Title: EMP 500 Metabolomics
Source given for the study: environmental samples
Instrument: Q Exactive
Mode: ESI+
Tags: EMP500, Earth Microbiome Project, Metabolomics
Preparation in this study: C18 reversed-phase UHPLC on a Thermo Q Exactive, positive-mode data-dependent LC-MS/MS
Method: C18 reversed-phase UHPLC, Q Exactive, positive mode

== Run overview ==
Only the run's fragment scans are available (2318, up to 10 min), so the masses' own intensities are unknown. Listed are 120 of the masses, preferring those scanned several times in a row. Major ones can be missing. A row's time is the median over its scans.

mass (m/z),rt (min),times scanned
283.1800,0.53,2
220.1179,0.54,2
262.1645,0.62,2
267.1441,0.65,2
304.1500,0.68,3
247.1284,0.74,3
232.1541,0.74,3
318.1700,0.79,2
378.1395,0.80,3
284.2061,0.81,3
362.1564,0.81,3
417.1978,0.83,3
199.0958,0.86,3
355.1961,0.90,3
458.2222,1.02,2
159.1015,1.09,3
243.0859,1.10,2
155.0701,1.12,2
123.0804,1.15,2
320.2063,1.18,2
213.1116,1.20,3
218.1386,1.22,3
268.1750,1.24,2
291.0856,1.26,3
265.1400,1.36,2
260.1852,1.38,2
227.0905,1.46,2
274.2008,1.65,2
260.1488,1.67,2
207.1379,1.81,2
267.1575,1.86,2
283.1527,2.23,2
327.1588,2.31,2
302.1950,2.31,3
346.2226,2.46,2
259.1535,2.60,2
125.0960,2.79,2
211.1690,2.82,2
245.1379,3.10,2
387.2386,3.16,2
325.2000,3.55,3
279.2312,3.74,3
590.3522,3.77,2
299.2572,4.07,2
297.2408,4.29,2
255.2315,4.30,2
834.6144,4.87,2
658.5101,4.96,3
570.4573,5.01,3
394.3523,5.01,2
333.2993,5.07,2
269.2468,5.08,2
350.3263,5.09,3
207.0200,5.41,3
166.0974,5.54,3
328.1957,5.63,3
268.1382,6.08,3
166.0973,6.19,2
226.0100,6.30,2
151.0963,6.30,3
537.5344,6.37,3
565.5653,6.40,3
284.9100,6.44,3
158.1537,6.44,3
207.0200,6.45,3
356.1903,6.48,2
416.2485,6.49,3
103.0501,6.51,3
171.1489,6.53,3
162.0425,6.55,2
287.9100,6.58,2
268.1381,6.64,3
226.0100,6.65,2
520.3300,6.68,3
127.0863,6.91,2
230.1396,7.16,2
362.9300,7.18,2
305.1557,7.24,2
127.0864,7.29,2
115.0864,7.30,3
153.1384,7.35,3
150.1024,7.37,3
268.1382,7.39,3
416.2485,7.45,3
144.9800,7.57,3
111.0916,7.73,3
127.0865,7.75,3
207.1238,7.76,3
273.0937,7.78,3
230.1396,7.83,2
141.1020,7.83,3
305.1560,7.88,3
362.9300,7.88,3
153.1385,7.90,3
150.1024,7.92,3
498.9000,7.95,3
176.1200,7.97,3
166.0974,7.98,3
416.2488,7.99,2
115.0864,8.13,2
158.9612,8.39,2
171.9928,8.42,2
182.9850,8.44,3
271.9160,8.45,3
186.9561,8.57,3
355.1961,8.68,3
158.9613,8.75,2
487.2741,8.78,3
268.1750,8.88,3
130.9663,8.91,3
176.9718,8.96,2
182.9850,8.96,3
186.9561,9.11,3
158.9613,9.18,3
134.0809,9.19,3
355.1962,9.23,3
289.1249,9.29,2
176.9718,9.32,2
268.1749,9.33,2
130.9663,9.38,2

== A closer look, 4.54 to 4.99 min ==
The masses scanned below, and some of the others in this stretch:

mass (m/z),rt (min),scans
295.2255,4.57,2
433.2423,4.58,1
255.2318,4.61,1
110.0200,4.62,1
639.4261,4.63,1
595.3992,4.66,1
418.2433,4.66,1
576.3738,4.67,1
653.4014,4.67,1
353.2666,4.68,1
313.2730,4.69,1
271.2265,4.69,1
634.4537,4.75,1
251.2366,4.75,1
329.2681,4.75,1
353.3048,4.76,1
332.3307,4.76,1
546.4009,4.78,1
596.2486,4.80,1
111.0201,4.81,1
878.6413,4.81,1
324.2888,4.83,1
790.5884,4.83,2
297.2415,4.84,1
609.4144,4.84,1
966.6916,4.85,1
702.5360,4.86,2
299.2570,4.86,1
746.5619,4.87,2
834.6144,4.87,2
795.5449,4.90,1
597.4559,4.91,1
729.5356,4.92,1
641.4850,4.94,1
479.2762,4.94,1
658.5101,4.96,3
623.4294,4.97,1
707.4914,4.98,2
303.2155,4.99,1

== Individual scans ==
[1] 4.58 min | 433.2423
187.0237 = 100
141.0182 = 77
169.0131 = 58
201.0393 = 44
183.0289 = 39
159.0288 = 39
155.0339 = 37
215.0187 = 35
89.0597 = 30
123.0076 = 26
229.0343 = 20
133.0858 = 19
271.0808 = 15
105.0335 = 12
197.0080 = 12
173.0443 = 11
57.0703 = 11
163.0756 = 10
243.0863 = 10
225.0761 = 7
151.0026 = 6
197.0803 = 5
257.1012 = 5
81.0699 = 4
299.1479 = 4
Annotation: Likely formula C21H36O9 ([M+H]+, ion C21H37O9+). Estimated probability 0.90.
Peaks:
57.0703 C4H9+
81.0699 C6H9+
89.0597 C4H9O2+
105.0335 C7H5O+
133.0858 C6H13O3+
141.0182 C6H5O4+
155.0339 C7H7O4+
159.0288 C6H7O5+
163.0756 C10H11O2+
169.0131 C7H5O5+
173.0443 C7H9O5+
183.0289 C8H7O5+
187.0237 C7H7O6+
197.0080 C8H5O6+
197.0803 C10H13O4+
201.0393 C8H9O6+
215.0187 C8H7O7+
225.0761 C11H13O5+
229.0343 C9H9O7+
243.0863 C11H15O6+
257.1012 C12H17O6+
299.1479 C15H23O6+

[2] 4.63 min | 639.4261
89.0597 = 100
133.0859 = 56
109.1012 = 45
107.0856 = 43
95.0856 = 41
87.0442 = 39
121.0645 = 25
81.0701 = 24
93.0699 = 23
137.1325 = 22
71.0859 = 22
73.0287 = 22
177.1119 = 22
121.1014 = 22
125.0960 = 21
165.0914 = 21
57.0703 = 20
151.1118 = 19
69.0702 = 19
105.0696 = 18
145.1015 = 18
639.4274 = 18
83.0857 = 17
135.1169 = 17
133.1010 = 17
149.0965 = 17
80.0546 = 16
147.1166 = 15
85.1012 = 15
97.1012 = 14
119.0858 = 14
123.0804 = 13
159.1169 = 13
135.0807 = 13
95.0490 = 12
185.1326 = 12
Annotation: Low-mass fragments fit 165.0914 C10H13O2+, 159.1169 C12H15+, 151.1118 C10H15O+, 149.0965 C10H13O+, 147.1166 C11H15+, 145.1015 C11H13+, 137.1325 C10H17+, 135.1169 C10H15+, 135.0807 C9H11O+, 133.1010 C10H13+, 133.0859 C6H13O3+, 125.0960 C8H13O+, 123.0804 C8H11O+, 121.1014 C9H13+, 119.0858 C9H11+, 109.1012 C8H13+, 107.0856 C8H11+, 105.0696 C8H9+, 97.1012 C7H13+, 95.0856 C7H11+, 95.0490 C6H7O+, 93.0699 C7H9+, 89.0597 C4H9O2+, 87.0442 C4H7O2+, 85.1012 C6H13+, 83.0857 C6H11+, 81.0701 C6H9+, 73.0287 C3H5O2+, 71.0859 C5H11+, 69.0702 C5H9+, 57.0703 C4H9+. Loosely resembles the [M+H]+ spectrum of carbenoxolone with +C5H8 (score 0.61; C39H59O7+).

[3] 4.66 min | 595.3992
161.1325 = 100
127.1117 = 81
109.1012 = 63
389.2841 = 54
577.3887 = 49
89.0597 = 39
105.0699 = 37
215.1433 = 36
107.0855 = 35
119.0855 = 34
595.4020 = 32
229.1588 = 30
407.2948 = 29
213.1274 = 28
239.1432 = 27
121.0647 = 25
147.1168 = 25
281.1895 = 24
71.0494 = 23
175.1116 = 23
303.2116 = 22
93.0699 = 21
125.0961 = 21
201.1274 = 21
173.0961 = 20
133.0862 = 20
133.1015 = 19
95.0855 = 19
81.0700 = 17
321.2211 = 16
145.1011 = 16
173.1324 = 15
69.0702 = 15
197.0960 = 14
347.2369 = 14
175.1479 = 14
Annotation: Precursor loses H2O to 577.3887. Low-mass fragments fit 173.1324 C13H17+, 161.1325 C12H17+, 147.1168 C11H15+, 145.1011 C11H13+, 133.1015 C10H13+, 133.0862 C6H13O3+, 127.1117 C8H15O+, 125.0961 C8H13O+, 121.0647 C8H9O+, 119.0855 C9H11+, 109.1012 C8H13+, 107.0855 C8H11+, 105.0699 C8H9+, 95.0855 C7H11+, 93.0699 C7H9+, 89.0597 C4H9O2+, 81.0700 C6H9+, 71.0494 C4H7O+, 69.0702 C5H9+.

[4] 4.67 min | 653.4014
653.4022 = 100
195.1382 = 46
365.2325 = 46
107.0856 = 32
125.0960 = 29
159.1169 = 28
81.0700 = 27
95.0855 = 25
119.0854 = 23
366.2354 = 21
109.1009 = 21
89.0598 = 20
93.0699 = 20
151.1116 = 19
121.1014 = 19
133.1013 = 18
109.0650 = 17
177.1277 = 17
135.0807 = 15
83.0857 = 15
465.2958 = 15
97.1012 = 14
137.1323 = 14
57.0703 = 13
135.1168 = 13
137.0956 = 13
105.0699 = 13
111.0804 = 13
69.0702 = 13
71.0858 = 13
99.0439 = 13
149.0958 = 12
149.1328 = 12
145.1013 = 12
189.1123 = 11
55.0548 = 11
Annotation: Low-mass fragments fit 159.1169 C12H15+, 151.1116 C10H15O+, 149.1328 C11H17+, 145.1013 C11H13+, 137.1323 C10H17+, 135.1168 C10H15+, 135.0807 C9H11O+, 133.1013 C10H13+, 125.0960 C8H13O+, 121.1014 C9H13+, 119.0854 C9H11+, 111.0804 C7H11O+, 109.1009 C8H13+, 109.0650 C7H9O+, 107.0856 C8H11+, 105.0699 C8H9+, 99.0439 C5H7O2+, 97.1012 C7H13+, 95.0855 C7H11+, 93.0699 C7H9+, 89.0598 C4H9O2+, 83.0857 C6H11+, 81.0700 C6H9+, 71.0858 C5H11+, 69.0702 C5H9+, 57.0703 C4H9+, 55.0548 C4H7+. Candidate ion formulas, none certain: C34H57N2O10+ 0.14.

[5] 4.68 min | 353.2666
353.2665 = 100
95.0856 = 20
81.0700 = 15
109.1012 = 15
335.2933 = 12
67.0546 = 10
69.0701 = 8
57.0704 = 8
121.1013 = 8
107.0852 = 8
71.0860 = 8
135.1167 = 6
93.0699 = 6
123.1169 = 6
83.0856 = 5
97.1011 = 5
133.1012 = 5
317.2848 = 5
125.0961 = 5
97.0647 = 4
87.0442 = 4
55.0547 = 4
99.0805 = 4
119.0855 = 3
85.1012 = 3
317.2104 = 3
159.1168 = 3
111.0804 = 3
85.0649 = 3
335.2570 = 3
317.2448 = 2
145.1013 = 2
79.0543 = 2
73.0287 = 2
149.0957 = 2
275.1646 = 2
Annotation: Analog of FA 18:2;O; mass difference +56.0262, +C3H4O. That gives C21H36O4 ([M+H]+). The link is tentative.
Peaks:
55.0547 C4H7+
57.0704 C4H9+
67.0546 C5H7+
69.0701 C5H9+
71.0860 C5H11+
79.0543 C6H7+
81.0700 C6H9+
83.0856 C6H11+
85.0649 C5H9O+
85.1012 C6H13+
93.0699 C7H9+
95.0856 C7H11+
97.0647 C6H9O+
97.1011 C7H13+
99.0805 C6H11O+
107.0852 C8H11+
109.1012 C8H13+
111.0804 C7H11O+
119.0855 C9H11+
121.1013 C9H13+
123.1169 C9H15+
125.0961 C8H13O+
133.1012 C10H13+
135.1167 C10H15+
145.1013 C11H13+
149.0957 C10H13O+
159.1168 C12H15+
335.2570 C21H35O3+ (loss of H2O)
353.2665 precursor

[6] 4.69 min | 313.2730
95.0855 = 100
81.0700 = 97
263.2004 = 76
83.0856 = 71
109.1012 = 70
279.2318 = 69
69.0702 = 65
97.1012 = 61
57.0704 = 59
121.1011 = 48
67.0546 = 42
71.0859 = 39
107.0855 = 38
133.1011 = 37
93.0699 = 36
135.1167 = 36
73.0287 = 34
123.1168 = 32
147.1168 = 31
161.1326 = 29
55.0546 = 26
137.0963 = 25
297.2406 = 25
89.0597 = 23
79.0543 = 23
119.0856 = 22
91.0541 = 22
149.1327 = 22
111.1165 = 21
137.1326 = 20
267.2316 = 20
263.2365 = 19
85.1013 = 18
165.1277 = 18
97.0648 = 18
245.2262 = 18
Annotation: Likely formula C19H36O3 ([M+H]+, ion C19H37O3+). Estimated probability 0.74.
Peaks:
55.0546 C4H7+
57.0704 C4H9+
67.0546 C5H7+
69.0702 C5H9+
71.0859 C5H11+
73.0287 C3H5O2+
79.0543 C6H7+
81.0700 C6H9+
83.0856 C6H11+
85.1013 C6H13+
91.0541 C7H7+
93.0699 C7H9+
95.0855 C7H11+
97.0648 C6H9O+
97.1012 C7H13+
107.0855 C8H11+
109.1012 C8H13+
111.1165 C8H15+
119.0856 C9H11+
121.1011 C9H13+
123.1168 C9H15+
133.1011 C10H13+
135.1167 C10H15+
137.0963 C9H13O+
137.1326 C10H17+
147.1168 C11H15+
149.1327 C11H17+
161.1326 C12H17+
165.1277 C11H17O+
245.2262 C18H29+
263.2365 C18H31O+
267.2316 C17H31O2+ (loss of C2H6O)
279.2318 C18H31O2+

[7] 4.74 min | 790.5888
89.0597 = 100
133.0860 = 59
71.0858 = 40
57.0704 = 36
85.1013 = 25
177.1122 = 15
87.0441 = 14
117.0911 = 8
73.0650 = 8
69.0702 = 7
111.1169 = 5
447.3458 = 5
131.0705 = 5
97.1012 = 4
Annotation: Likely formula C39H80O14 ([M+NH4]+, ion C39H84NO14+). Estimated probability 0.90. Class: Organooxygen compounds.
Peaks:
57.0704 C4H9+
69.0702 C5H9+
71.0858 C5H11+
73.0650 C4H9O+
85.1013 C6H13+
87.0441 C4H7O2+
89.0597 C4H9O2+
97.1012 C7H13+
111.1169 C8H15+
117.0911 C6H13O2+
131.0705 C6H11O3+
133.0860 C6H13O3+
177.1122 C8H17O4+
Candidates for C39H80O14 [M+NH4]+, with the chance of each:
26% CCCCCCCCCCCCCOCCOCCOCCOCCOCCOCCOCCOCCOCCOCCOCCOCCOCCO
5% CC(C)CCCCCCCCCCOCCOCCOCCOCCOCCOCCOCCOCCOCCOCCOCCOCCOCCO
69% not listed

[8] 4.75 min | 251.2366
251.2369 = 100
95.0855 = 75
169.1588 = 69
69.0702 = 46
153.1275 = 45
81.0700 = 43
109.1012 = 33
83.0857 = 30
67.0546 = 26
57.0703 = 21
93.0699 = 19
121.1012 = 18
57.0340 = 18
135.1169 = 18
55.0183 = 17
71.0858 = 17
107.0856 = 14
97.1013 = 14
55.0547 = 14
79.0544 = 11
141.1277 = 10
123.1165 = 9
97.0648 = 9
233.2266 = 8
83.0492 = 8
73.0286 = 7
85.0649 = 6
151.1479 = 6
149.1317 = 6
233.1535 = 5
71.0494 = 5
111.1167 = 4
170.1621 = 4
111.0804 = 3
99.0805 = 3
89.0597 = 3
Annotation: Likely formula C17H30O ([M+H]+, ion C17H31O+). Estimated probability 0.85.
Peaks:
55.0183 C3H3O+
55.0547 C4H7+
57.0340 C3H5O+
57.0703 C4H9+
67.0546 C5H7+
69.0702 C5H9+
71.0494 C4H7O+
71.0858 C5H11+
79.0544 C6H7+
81.0700 C6H9+
83.0492 C5H7O+
83.0857 C6H11+
85.0649 C5H9O+
93.0699 C7H9+
95.0855 C7H11+
97.0648 C6H9O+
97.1013 C7H13+
99.0805 C6H11O+
107.0856 C8H11+
109.1012 C8H13+
111.0804 C7H11O+
111.1167 C8H15+
121.1012 C9H13+
123.1165 C9H15+
135.1169 C10H15+
141.1277 C9H17O+
149.1317 C11H17+
151.1479 C11H19+
153.1275 C10H17O+ (loss of C7H14)
169.1588 C11H21O+ (loss of C6H10)
233.2266 C17H29+ (loss of H2O)
251.2369 precursor
Candidates for C17H30O [M+H]+, with the chance of each:
11% CCCCCCCCC(=O)C=CC1CCCCC1 (in silico)
89% not listed

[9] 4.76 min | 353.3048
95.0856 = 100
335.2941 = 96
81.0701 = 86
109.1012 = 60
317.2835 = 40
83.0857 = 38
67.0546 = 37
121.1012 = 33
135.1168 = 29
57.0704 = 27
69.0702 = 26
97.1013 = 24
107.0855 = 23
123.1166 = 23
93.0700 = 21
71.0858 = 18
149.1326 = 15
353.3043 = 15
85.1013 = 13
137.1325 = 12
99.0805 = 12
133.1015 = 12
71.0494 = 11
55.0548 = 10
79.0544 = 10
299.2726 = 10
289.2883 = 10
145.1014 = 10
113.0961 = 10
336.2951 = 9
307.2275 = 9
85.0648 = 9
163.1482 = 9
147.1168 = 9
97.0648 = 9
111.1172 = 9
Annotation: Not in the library, but it fragments like FA 18:2;O offset by +56.0626 = +C4H8. So [M+H]+ of C22H40O3. Reads as C4H8 more (longer chain). The link is tentative.
Peaks:
55.0548 C4H7+
57.0704 C4H9+
67.0546 C5H7+
69.0702 C5H9+
71.0494 C4H7O+
71.0858 C5H11+
79.0544 C6H7+
81.0701 C6H9+
83.0857 C6H11+
85.0648 C5H9O+
85.1013 C6H13+
93.0700 C7H9+
95.0856 C7H11+
97.0648 C6H9O+
97.1013 C7H13+
99.0805 C6H11O+
107.0855 C8H11+
109.1012 C8H13+
111.1172 C8H15+
121.1012 C9H13+
123.1166 C9H15+
133.1015 C10H13+
135.1168 C10H15+
137.1325 C10H17+
145.1014 C11H13+
147.1168 C11H15+
149.1326 C11H17+
163.1482 C12H19+
299.2726 C22H35+ (loss of 3 H2O)
317.2835 C22H37O+ (loss of 2 H2O)
335.2941 C22H39O2+ (loss of H2O)
353.3043 precursor

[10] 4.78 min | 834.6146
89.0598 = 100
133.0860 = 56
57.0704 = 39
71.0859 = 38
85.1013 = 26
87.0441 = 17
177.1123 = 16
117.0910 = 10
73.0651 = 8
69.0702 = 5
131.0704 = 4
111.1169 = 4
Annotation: Likely formula C41H84O15 ([M+NH4]+, ion C41H88NO15+). Estimated probability 0.83. Class: Organooxygen compounds.
Peaks:
57.0704 C4H9+
69.0702 C5H9+
71.0859 C5H11+
73.0651 C4H9O+
85.1013 C6H13+
87.0441 C4H7O2+
89.0598 C4H9O2+
111.1169 C8H15+
117.0910 C6H13O2+
131.0704 C6H11O3+
133.0860 C6H13O3+
177.1123 C8H17O4+
Candidates for C41H84O15 [M+NH4]+, with the chance of each:
28% CCCCCCCCCCCCCOCCOCCOCCOCCOCCOCCOCCOCCOCCOCCOCCOCCOCCOCCO
6% CC(C)CCCCCCCCCCOCCOCCOCCOCCOCCOCCOCCOCCOCCOCCOCCOCCOCCOCCO
66% not listed

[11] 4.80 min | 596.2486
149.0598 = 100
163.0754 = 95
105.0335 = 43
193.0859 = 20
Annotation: Likely formula C32H34O10 ([M+NH4]+, ion C32H38NO10+). Estimated probability 0.90.
Peaks:
105.0335 C7H5O+
149.0598 C9H9O2+
163.0754 C10H11O2+
193.0859 C11H13O3+

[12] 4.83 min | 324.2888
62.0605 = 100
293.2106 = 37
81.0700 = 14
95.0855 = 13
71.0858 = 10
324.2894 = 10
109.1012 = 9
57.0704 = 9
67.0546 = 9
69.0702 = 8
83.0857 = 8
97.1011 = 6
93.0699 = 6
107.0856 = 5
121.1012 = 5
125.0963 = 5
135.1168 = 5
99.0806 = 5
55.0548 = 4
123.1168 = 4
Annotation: Lipid: NAE 18:2 (C20H37NO2, [M+H]+).
Peaks:
55.0548 C4H7+
57.0704 C4H9+
62.0605 C2H8NO+
67.0546 C5H7+
69.0702 C5H9+
71.0858 C5H11+
81.0700 C6H9+
83.0857 C6H11+
93.0699 C7H9+
95.0855 C7H11+
97.1011 C7H13+
99.0806 C6H11O+
107.0856 C8H11+
109.1012 C8H13+
121.1012 C9H13+
123.1168 C9H15+
125.0963 C8H13O+
135.1168 C10H15+
324.2894 precursor

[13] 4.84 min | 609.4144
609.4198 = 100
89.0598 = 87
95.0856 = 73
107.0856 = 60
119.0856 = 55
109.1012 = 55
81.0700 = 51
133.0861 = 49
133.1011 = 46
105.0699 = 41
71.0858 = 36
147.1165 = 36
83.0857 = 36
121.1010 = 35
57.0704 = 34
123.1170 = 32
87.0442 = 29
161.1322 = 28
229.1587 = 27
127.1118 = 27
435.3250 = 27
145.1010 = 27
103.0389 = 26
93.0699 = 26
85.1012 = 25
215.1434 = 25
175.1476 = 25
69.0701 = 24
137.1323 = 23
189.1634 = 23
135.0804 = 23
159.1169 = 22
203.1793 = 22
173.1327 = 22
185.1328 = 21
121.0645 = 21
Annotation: Low-mass fragments fit 173.1327 C13H17+, 161.1322 C12H17+, 159.1169 C12H15+, 147.1165 C11H15+, 145.1010 C11H13+, 137.1323 C10H17+, 135.0804 C9H11O+, 133.1011 C10H13+, 133.0861 C6H13O3+, 127.1118 C8H15O+, 123.1170 C9H15+, 121.1010 C9H13+, 121.0645 C8H9O+, 119.0856 C9H11+, 109.1012 C8H13+, 107.0856 C8H11+, 105.0699 C8H9+, 103.0389 C4H7O3+, 95.0856 C7H11+, 93.0699 C7H9+, 89.0598 C4H9O2+, 87.0442 C4H7O2+, 85.1012 C6H13+, 83.0857 C6H11+, 81.0700 C6H9+, 71.0858 C5H11+, 69.0701 C5H9+, 57.0704 C4H9+.

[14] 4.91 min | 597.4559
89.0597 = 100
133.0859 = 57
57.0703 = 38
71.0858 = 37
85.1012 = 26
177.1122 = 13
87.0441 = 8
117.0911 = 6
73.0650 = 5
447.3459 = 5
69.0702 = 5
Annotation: Likely formula C31H64O10 ([M+H]+, ion C31H65O10+). Estimated probability 0.99. Class: Organooxygen compounds.
Peaks:
57.0703 C4H9+
69.0702 C5H9+
71.0858 C5H11+
73.0650 C4H9O+
85.1012 C6H13+
87.0441 C4H7O2+
89.0597 C4H9O2+
117.0911 C6H13O2+
133.0859 C6H13O3+
177.1122 C8H17O4+
Candidates for C31H64O10 [M+H]+, with the chance of each:
29% CCCCCCCCCCCCCOCCOCCOCCOCCOCCOCCOCCOCCOCCO
6% CC(C)CCCCCCCCCCOCCOCCOCCOCCOCCOCCOCCOCCOCCO
3% CCCCCCCCCCC(C)COCCOCCOCCOCCOCCOCCOCCOCCOCCO
62% not listed

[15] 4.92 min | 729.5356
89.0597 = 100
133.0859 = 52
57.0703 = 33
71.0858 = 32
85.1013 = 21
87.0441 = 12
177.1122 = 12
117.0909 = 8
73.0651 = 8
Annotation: Likely formula C37H76O13 ([M+H]+, ion C37H77O13+). Estimated probability 0.98. Class: Organooxygen compounds.
Peaks:
57.0703 C4H9+
71.0858 C5H11+
73.0651 C4H9O+
85.1013 C6H13+
87.0441 C4H7O2+
89.0597 C4H9O2+
117.0909 C6H13O2+
133.0859 C6H13O3+
177.1122 C8H17O4+

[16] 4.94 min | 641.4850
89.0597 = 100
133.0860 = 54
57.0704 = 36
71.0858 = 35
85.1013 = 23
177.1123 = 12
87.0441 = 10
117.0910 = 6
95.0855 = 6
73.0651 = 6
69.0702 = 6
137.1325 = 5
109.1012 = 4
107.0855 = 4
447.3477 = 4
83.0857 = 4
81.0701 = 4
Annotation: Likely formula C33H68O11 ([M+H]+, ion C33H69O11+). Estimated probability 0.98.
Peaks:
57.0704 C4H9+
69.0702 C5H9+
71.0858 C5H11+
73.0651 C4H9O+
81.0701 C6H9+
83.0857 C6H11+
85.1013 C6H13+
87.0441 C4H7O2+
89.0597 C4H9O2+
95.0855 C7H11+
107.0855 C8H11+
109.1012 C8H13+
117.0910 C6H13O2+
133.0860 C6H13O3+
137.1325 C10H17+
177.1123 C8H17O4+

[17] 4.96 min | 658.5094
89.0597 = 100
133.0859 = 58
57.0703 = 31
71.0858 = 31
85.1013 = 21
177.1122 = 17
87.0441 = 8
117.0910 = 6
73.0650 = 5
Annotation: Appears at about the same time as scan 16, and the two masses fit one molecule, C33H68O11, as [M+H]+ there and [M+NH4]+ here. Tentatively C13-Alcohol-10-ethoxylate, CCCCCCCCCCCCCOCCOCCOCCOCCOCCOCCOCCOCCOCCOCCO or a related isomer (C33H68O11, [M+NH4]+). Estimated probability 0.53. Class: Organooxygen compounds.
Peaks:
57.0703 C4H9+
71.0858 C5H11+
73.0650 C4H9O+
85.1013 C6H13+
87.0441 C4H7O2+
89.0597 C4H9O2+
117.0910 C6H13O2+
133.0859 C6H13O3+
177.1122 C8H17O4+
Candidates for C33H68O11 [M+NH4]+, with the chance of each:
38% C13-Alcohol-10-ethoxylate, CCCCCCCCCCCCCOCCOCCOCCOCCOCCOCCOCCOCCOCCOCCO
4% CC(C)CCCCCCCCCCOCCOCCOCCOCCOCCOCCOCCOCCOCCOCCO
58% not listed

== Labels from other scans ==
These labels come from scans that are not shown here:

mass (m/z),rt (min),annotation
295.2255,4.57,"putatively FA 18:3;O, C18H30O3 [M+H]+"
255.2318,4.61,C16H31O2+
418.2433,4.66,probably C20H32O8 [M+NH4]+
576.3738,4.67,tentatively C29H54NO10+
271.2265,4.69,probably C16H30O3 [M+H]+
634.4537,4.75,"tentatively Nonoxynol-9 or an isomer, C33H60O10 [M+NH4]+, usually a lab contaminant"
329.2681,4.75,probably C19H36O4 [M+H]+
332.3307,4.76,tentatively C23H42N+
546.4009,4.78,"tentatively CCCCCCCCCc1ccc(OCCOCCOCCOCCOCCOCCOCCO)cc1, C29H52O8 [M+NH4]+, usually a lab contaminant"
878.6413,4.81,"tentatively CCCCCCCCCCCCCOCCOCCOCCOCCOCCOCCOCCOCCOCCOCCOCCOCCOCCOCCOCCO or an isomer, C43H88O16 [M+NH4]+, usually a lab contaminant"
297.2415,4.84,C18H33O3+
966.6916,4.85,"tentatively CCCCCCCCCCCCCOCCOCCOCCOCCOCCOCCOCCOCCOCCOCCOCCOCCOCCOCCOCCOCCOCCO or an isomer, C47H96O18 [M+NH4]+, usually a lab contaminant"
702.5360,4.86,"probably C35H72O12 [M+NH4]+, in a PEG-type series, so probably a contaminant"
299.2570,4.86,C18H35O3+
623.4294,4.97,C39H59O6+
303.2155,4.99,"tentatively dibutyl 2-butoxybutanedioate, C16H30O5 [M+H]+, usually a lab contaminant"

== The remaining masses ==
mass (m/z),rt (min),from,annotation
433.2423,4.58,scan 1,probably C21H36O9 [M+H]+
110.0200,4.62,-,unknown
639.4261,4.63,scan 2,unknown
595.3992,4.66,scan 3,unknown
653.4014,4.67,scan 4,unknown
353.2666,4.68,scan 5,probably C21H36O4 [M+H]+
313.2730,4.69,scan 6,probably C19H36O3 [M+H]+
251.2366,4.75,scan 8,probably C17H30O [M+H]+
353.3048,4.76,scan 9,probably C22H40O3 [M+H]+
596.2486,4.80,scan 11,probably C32H34O10 [M+NH4]+
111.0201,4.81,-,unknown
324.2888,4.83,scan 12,"NAE 18:2, C20H37NO2 [M+H]+"
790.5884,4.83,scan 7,"probably C39H80O14 [M+NH4]+, in a PEG-type series, so probably a contaminant"
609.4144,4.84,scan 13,unknown
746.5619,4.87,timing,probably [M+NH4]+ of the molecule that gives 729.5356 (C37H76O13)
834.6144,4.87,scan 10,"probably C41H84O15 [M+NH4]+, in a PEG-type series, so probably a contaminant"
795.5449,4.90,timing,"probably [M+Na]+ of the molecule that gives 790.5884 (C39H80O14), in a PEG-type series, so probably a contaminant"
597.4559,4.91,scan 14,probably C31H64O10 [M+H]+
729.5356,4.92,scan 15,probably C37H76O13 [M+H]+
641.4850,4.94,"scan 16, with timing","probably [M+H]+ of the molecule that gives 658.5101 (tentatively C13-Alcohol-10-ethoxylate or an isomer), usually a lab contaminant"
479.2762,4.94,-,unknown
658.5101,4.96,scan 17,"tentatively C13-Alcohol-10-ethoxylate or an isomer, C33H68O11 [M+NH4]+, usually a lab contaminant"
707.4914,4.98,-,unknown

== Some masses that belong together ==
- At 4.83 min, 2 masses probably come from one molecule, C39H80O14, in a PEG-type series, so probably a contaminant: 790.5884 [M+NH4]+ and 795.5449 [M+Na]+.
- At 4.92 min, 2 masses probably come from one molecule, C37H76O13: 729.5356 [M+H]+ and 746.5619 [M+NH4]+.
- At 4.96 min, 2 masses probably come from one molecule, tentatively C13-Alcohol-10-ethoxylate or an isomer (C33H68O11), usually a lab contaminant: 658.5101 [M+NH4]+ and 641.4850 [M+H]+.